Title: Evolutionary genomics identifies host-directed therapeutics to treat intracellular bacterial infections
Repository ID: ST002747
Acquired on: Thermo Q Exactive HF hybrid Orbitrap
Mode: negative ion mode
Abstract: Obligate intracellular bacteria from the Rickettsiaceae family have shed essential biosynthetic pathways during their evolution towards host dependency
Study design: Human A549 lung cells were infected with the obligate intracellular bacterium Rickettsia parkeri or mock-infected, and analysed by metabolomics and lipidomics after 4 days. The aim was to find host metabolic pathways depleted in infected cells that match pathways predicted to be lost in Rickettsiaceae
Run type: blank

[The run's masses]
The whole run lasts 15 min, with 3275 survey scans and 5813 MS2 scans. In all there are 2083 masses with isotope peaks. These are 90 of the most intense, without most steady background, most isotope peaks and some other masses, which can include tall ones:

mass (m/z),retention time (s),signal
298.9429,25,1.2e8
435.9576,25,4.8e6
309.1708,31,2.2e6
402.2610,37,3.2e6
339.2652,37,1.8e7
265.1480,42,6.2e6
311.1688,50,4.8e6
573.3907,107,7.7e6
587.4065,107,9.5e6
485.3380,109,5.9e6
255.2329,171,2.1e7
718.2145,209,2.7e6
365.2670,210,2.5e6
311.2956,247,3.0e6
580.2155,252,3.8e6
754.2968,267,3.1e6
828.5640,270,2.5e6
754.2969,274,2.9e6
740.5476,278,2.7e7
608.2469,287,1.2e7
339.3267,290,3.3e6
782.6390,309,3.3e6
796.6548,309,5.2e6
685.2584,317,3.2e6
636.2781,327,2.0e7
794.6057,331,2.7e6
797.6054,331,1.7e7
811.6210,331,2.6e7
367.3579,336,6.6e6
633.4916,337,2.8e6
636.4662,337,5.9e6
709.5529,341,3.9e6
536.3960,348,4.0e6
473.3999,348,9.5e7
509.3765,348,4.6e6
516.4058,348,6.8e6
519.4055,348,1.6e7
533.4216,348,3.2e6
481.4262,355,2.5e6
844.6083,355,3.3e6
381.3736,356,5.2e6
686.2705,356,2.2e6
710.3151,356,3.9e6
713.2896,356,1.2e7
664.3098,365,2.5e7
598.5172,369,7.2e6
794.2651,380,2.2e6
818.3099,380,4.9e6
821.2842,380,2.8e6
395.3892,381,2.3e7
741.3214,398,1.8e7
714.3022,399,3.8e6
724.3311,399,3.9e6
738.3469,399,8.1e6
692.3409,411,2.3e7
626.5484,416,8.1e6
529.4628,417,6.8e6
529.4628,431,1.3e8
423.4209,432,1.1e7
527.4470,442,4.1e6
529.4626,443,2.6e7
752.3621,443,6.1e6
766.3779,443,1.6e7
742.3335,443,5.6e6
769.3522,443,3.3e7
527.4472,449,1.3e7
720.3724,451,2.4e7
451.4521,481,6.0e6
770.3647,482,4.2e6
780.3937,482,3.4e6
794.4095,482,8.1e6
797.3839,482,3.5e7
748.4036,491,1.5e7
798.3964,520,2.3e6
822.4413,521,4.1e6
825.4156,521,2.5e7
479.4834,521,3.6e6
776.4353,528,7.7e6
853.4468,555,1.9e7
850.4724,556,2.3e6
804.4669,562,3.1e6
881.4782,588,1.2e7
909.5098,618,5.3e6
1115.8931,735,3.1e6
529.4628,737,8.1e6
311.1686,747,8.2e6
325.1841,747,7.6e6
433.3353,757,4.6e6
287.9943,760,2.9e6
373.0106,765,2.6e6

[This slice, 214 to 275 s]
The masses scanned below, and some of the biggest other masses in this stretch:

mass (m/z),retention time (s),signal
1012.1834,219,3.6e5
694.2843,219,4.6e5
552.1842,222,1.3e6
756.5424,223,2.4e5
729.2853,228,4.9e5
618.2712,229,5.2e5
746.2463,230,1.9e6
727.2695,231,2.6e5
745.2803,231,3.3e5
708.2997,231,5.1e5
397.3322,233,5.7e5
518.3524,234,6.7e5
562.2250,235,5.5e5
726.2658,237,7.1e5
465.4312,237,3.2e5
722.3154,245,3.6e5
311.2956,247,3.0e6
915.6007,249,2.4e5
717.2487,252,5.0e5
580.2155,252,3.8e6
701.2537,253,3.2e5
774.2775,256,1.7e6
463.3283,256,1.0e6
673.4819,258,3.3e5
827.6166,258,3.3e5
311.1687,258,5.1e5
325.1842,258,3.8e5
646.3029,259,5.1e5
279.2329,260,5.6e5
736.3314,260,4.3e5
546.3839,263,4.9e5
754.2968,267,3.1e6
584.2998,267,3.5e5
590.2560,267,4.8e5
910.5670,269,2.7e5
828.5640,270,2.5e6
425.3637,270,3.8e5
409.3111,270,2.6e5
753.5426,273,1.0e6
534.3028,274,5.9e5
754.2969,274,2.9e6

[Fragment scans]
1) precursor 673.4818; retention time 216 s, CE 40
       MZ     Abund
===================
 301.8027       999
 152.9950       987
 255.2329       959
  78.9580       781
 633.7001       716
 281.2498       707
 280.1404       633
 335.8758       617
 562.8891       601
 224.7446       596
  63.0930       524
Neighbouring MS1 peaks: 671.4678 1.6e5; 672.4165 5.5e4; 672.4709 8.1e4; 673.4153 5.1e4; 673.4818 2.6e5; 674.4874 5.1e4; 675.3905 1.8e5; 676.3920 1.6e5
The fragments point to phosphatidic acid: PA 16:0_18:1, C37H71O8P, [M-H]-.
Annotated peaks:
  m/z 152.9950 C3H6O5P-
  m/z 255.2329 C16H31O2-

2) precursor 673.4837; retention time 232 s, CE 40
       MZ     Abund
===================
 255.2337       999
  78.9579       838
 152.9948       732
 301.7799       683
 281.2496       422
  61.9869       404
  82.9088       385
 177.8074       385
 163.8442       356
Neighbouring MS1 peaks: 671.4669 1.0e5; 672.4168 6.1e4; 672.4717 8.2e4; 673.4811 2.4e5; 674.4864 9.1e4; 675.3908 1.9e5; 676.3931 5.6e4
The fragments point to phosphatidic acid: PA 16:0_18:1, C37H71O8P, [M-H]-.
Annotated peaks:
  m/z 255.2337 C16H31O2-
  m/z 281.2496 C18H33O2-

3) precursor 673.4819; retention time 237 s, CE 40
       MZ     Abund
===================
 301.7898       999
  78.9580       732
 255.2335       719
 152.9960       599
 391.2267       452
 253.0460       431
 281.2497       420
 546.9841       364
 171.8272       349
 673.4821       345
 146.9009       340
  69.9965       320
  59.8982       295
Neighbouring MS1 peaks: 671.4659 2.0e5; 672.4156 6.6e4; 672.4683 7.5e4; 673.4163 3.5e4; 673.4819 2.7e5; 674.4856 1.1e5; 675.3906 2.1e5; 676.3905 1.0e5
phosphatidic acid; PA 16:0_18:1; C37H71O8P; [M-H]-. Chain lengths come from the fragments; sn-positions and double-bond positions are open.
Annotated peaks:
  m/z 152.9960 C3H6O5P-
  m/z 255.2335 C16H31O2-
  m/z 281.2497 C18H33O2-
  m/z 391.2267 C19H36O6P-
  m/z 673.4821 C37H70O8P- (precursor)

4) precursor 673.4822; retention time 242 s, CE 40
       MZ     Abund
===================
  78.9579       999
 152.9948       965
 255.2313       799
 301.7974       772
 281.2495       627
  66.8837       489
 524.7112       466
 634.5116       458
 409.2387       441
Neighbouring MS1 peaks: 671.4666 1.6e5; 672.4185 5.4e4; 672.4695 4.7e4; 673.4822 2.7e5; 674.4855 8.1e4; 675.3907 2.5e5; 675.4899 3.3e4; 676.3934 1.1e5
Lipid: PA 16:0_18:1 (C37H71O8P, [M-H]-). Chain lengths come from the fragments; sn-positions and double-bond positions are open.
Annotated peaks:
  m/z 281.2495 C18H33O2-

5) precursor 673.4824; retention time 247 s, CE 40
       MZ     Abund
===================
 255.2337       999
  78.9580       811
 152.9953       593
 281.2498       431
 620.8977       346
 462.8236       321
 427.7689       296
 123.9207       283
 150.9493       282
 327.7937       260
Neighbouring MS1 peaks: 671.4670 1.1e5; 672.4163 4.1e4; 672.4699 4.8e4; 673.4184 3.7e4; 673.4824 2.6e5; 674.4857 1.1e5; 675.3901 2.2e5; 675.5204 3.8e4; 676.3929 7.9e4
Fragments are those of a phosphatidic acid. Mass fits PA 16:0_18:1, C37H71O8P, as [M-H]-.
Annotated peaks:
  m/z 152.9953 C3H6O5P-
  m/z 255.2337 C16H31O2-

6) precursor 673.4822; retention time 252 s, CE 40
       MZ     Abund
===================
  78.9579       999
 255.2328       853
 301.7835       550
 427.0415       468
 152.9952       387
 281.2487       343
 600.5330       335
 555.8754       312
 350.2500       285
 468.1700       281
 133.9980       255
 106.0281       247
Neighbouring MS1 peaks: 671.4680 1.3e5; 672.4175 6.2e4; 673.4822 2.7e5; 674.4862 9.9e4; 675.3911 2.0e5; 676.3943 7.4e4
phosphatidic acid; PA 16:0_18:1; C37H71O8P; [M-H]-.
Annotated peaks:
  m/z 152.9952 C3H6O5P-
  m/z 255.2328 C16H31O2-
  m/z 281.2487 C18H33O2-

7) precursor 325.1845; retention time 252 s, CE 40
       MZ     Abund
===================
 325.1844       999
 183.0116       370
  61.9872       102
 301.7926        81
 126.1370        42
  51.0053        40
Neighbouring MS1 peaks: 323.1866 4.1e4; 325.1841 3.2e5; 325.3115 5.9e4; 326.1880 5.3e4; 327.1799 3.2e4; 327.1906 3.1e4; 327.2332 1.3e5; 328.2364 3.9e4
Composition C18H29O3S-; not identified further. Estimated probability 0.94. Class: Benzene and substituted derivatives.
Annotated peaks:
  m/z 183.0116 C8H7O3S-
  m/z 325.1844 C18H29O3S- (precursor)

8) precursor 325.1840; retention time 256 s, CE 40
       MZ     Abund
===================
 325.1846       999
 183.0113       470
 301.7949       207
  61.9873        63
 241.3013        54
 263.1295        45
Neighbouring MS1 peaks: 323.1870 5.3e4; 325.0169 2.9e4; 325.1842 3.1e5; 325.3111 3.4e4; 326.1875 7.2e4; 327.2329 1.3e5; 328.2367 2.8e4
Composition C18H29O3S-; not identified further. Estimated probability 0.94.
Annotated peaks:
  m/z 183.0113 C8H7O3S-
  m/z 325.1846 C18H29O3S- (precursor)

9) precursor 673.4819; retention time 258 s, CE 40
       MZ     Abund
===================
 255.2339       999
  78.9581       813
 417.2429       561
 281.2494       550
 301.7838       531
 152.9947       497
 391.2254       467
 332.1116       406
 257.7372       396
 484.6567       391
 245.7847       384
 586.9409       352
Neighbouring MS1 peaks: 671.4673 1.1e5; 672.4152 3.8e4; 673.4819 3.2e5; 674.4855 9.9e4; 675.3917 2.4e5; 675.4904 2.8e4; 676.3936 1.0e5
Fragments are those of a phosphatidic acid. Mass fits PA 16:0_18:1, C37H71O8P, as [M-H]-.
Annotated peaks:
  m/z 78.9581 O3P-
  m/z 255.2339 C16H31O2-
  m/z 281.2494 C18H33O2-
  m/z 391.2254 C19H36O6P-

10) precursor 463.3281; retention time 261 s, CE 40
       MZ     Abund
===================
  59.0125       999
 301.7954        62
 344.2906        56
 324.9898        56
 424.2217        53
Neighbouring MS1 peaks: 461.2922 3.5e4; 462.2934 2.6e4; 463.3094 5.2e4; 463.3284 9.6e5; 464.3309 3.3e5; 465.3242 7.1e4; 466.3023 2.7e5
Tentative composition C24H47O8-. This scan alone may not settle the call.

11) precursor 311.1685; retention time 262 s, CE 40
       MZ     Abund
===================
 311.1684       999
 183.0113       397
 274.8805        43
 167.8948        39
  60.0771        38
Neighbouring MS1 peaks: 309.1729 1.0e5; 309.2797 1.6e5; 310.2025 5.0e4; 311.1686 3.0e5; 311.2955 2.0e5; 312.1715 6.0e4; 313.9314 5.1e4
C17H27O3S-; most likely C17H28O3S as [M-H]-. No structure assigned. Estimated probability 0.71.
Annotated peaks:
  m/z 183.0113 C8H7O3S-
  m/z 311.1684 C17H27O3S- (precursor)
Ranked candidates for C17H28O3S [M-H]-:
  0.18 C11-LAS, CCCCCCC(CCCC)c1ccc(S(=O)(=O)O)cc1
  0.11 4-undecan-3-ylbenzenesulfonic acid, CCCCCCCCC(CC)c1ccc(S(=O)(=O)O)cc1
  0.04 4-undecylbenzenesulfonic acid, CCCCCCCCCCCc1ccc(S(=O)(=O)O)cc1
  0.67 none of these

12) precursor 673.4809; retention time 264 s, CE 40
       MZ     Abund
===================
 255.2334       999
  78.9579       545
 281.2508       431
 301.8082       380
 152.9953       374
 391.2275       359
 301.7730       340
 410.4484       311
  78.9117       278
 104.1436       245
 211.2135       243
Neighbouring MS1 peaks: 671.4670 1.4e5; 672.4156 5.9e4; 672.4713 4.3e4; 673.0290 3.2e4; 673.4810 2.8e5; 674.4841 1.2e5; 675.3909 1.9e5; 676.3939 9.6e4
Composition C37H70O8P-; not identified further.

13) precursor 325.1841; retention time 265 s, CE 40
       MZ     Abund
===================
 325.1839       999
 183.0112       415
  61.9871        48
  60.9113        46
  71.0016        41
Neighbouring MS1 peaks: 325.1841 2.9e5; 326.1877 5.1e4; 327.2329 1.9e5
Composition C18H29O3S-; not identified further. Estimated probability 0.92. Class: Benzene and substituted derivatives. This scan alone may not settle the call.
Annotated peaks:
  m/z 183.0112 C8H7O3S-
  m/z 325.1839 C18H29O3S- (precursor)

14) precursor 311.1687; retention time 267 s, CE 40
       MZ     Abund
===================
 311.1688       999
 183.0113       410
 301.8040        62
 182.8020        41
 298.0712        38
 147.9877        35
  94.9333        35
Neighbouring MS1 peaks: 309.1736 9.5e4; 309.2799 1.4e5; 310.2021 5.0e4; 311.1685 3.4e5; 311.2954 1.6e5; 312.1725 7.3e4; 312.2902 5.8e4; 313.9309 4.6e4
[M-H]- of C17H28O3S; a weak lead is C11-LAS, CCCCCCC(CCCC)c1ccc(S(=O)(=O)O)cc1 or something close to it. Estimated probability 0.69.
Annotated peaks:
  m/z 183.0113 C8H7O3S-
  m/z 311.1688 C17H27O3S- (precursor)
Ranked candidates for C17H28O3S [M-H]-:
  0.31 C11-LAS, CCCCCCC(CCCC)c1ccc(S(=O)(=O)O)cc1
  0.12 4-undecan-3-ylbenzenesulfonic acid, CCCCCCCCC(CC)c1ccc(S(=O)(=O)O)cc1
  0.05 4-undecylbenzenesulfonic acid, CCCCCCCCCCCc1ccc(S(=O)(=O)O)cc1
  0.52 none of these

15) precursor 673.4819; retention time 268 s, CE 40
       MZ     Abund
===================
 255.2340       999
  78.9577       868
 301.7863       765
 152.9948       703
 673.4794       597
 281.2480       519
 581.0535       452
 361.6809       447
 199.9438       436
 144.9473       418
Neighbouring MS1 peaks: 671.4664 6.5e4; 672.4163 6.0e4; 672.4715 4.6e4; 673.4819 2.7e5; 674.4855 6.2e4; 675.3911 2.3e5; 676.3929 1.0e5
Fragments are those of a phosphatidic acid. Mass fits PA 16:0_18:1, C37H71O8P, as [M-H]-.
Annotated peaks:
  m/z 281.2480 C18H33O2-
  m/z 673.4794 C37H70O8P- (precursor)

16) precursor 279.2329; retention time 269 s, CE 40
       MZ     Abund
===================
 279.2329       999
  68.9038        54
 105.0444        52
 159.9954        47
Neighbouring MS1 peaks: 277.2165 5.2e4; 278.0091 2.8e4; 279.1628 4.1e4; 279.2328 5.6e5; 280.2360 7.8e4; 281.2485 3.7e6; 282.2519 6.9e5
Tentative composition C18H31O2-.

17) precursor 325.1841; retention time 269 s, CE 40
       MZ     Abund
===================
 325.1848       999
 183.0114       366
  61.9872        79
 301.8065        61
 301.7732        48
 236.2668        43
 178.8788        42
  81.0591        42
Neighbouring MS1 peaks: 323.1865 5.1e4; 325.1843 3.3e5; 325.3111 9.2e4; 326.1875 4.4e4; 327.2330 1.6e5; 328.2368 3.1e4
Composition C18H29O3S-; not identified further. This scan alone may not settle the call. Estimated probability 0.92.
Annotated peaks:
  m/z 183.0114 C8H7O3S-
  m/z 325.1848 C18H29O3S- (precursor)

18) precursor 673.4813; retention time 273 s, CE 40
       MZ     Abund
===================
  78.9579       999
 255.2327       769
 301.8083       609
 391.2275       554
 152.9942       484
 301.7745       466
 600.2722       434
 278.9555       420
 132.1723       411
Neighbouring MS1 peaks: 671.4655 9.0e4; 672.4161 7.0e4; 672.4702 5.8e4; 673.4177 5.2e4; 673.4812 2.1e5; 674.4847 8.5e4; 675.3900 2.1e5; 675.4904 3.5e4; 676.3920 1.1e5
Composition C37H70O8P-; not identified further. Some main peaks are unassigned, so the spectrum may be mixed.

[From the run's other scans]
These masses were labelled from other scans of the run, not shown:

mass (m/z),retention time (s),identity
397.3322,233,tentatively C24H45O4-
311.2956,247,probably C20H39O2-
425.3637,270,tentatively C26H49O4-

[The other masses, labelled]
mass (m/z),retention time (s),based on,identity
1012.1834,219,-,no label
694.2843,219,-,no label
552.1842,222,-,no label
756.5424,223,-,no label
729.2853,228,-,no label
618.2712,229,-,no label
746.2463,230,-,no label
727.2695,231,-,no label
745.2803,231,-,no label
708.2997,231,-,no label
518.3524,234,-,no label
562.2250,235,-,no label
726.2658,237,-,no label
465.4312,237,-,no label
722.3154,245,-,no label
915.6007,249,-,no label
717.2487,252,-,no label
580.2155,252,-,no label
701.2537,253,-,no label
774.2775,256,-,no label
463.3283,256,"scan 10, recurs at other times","tentatively C24H47O8- (perhaps background, or a peak's tail)"
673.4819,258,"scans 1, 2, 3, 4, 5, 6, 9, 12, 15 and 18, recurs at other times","PA 16:0_18:1, C37H71O8P [M-H]- (perhaps background, or a peak's tail)"
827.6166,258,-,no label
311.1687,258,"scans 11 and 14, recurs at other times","tentatively C11-LAS or an isomer, C17H28O3S [M-H]-, usually a lab contaminant (perhaps background, or a peak's tail)"
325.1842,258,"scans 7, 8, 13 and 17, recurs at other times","C18H29O3S- (perhaps background, or a peak's tail)"
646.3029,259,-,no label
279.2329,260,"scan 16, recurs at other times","tentatively C18H31O2- (perhaps background, or a peak's tail)"
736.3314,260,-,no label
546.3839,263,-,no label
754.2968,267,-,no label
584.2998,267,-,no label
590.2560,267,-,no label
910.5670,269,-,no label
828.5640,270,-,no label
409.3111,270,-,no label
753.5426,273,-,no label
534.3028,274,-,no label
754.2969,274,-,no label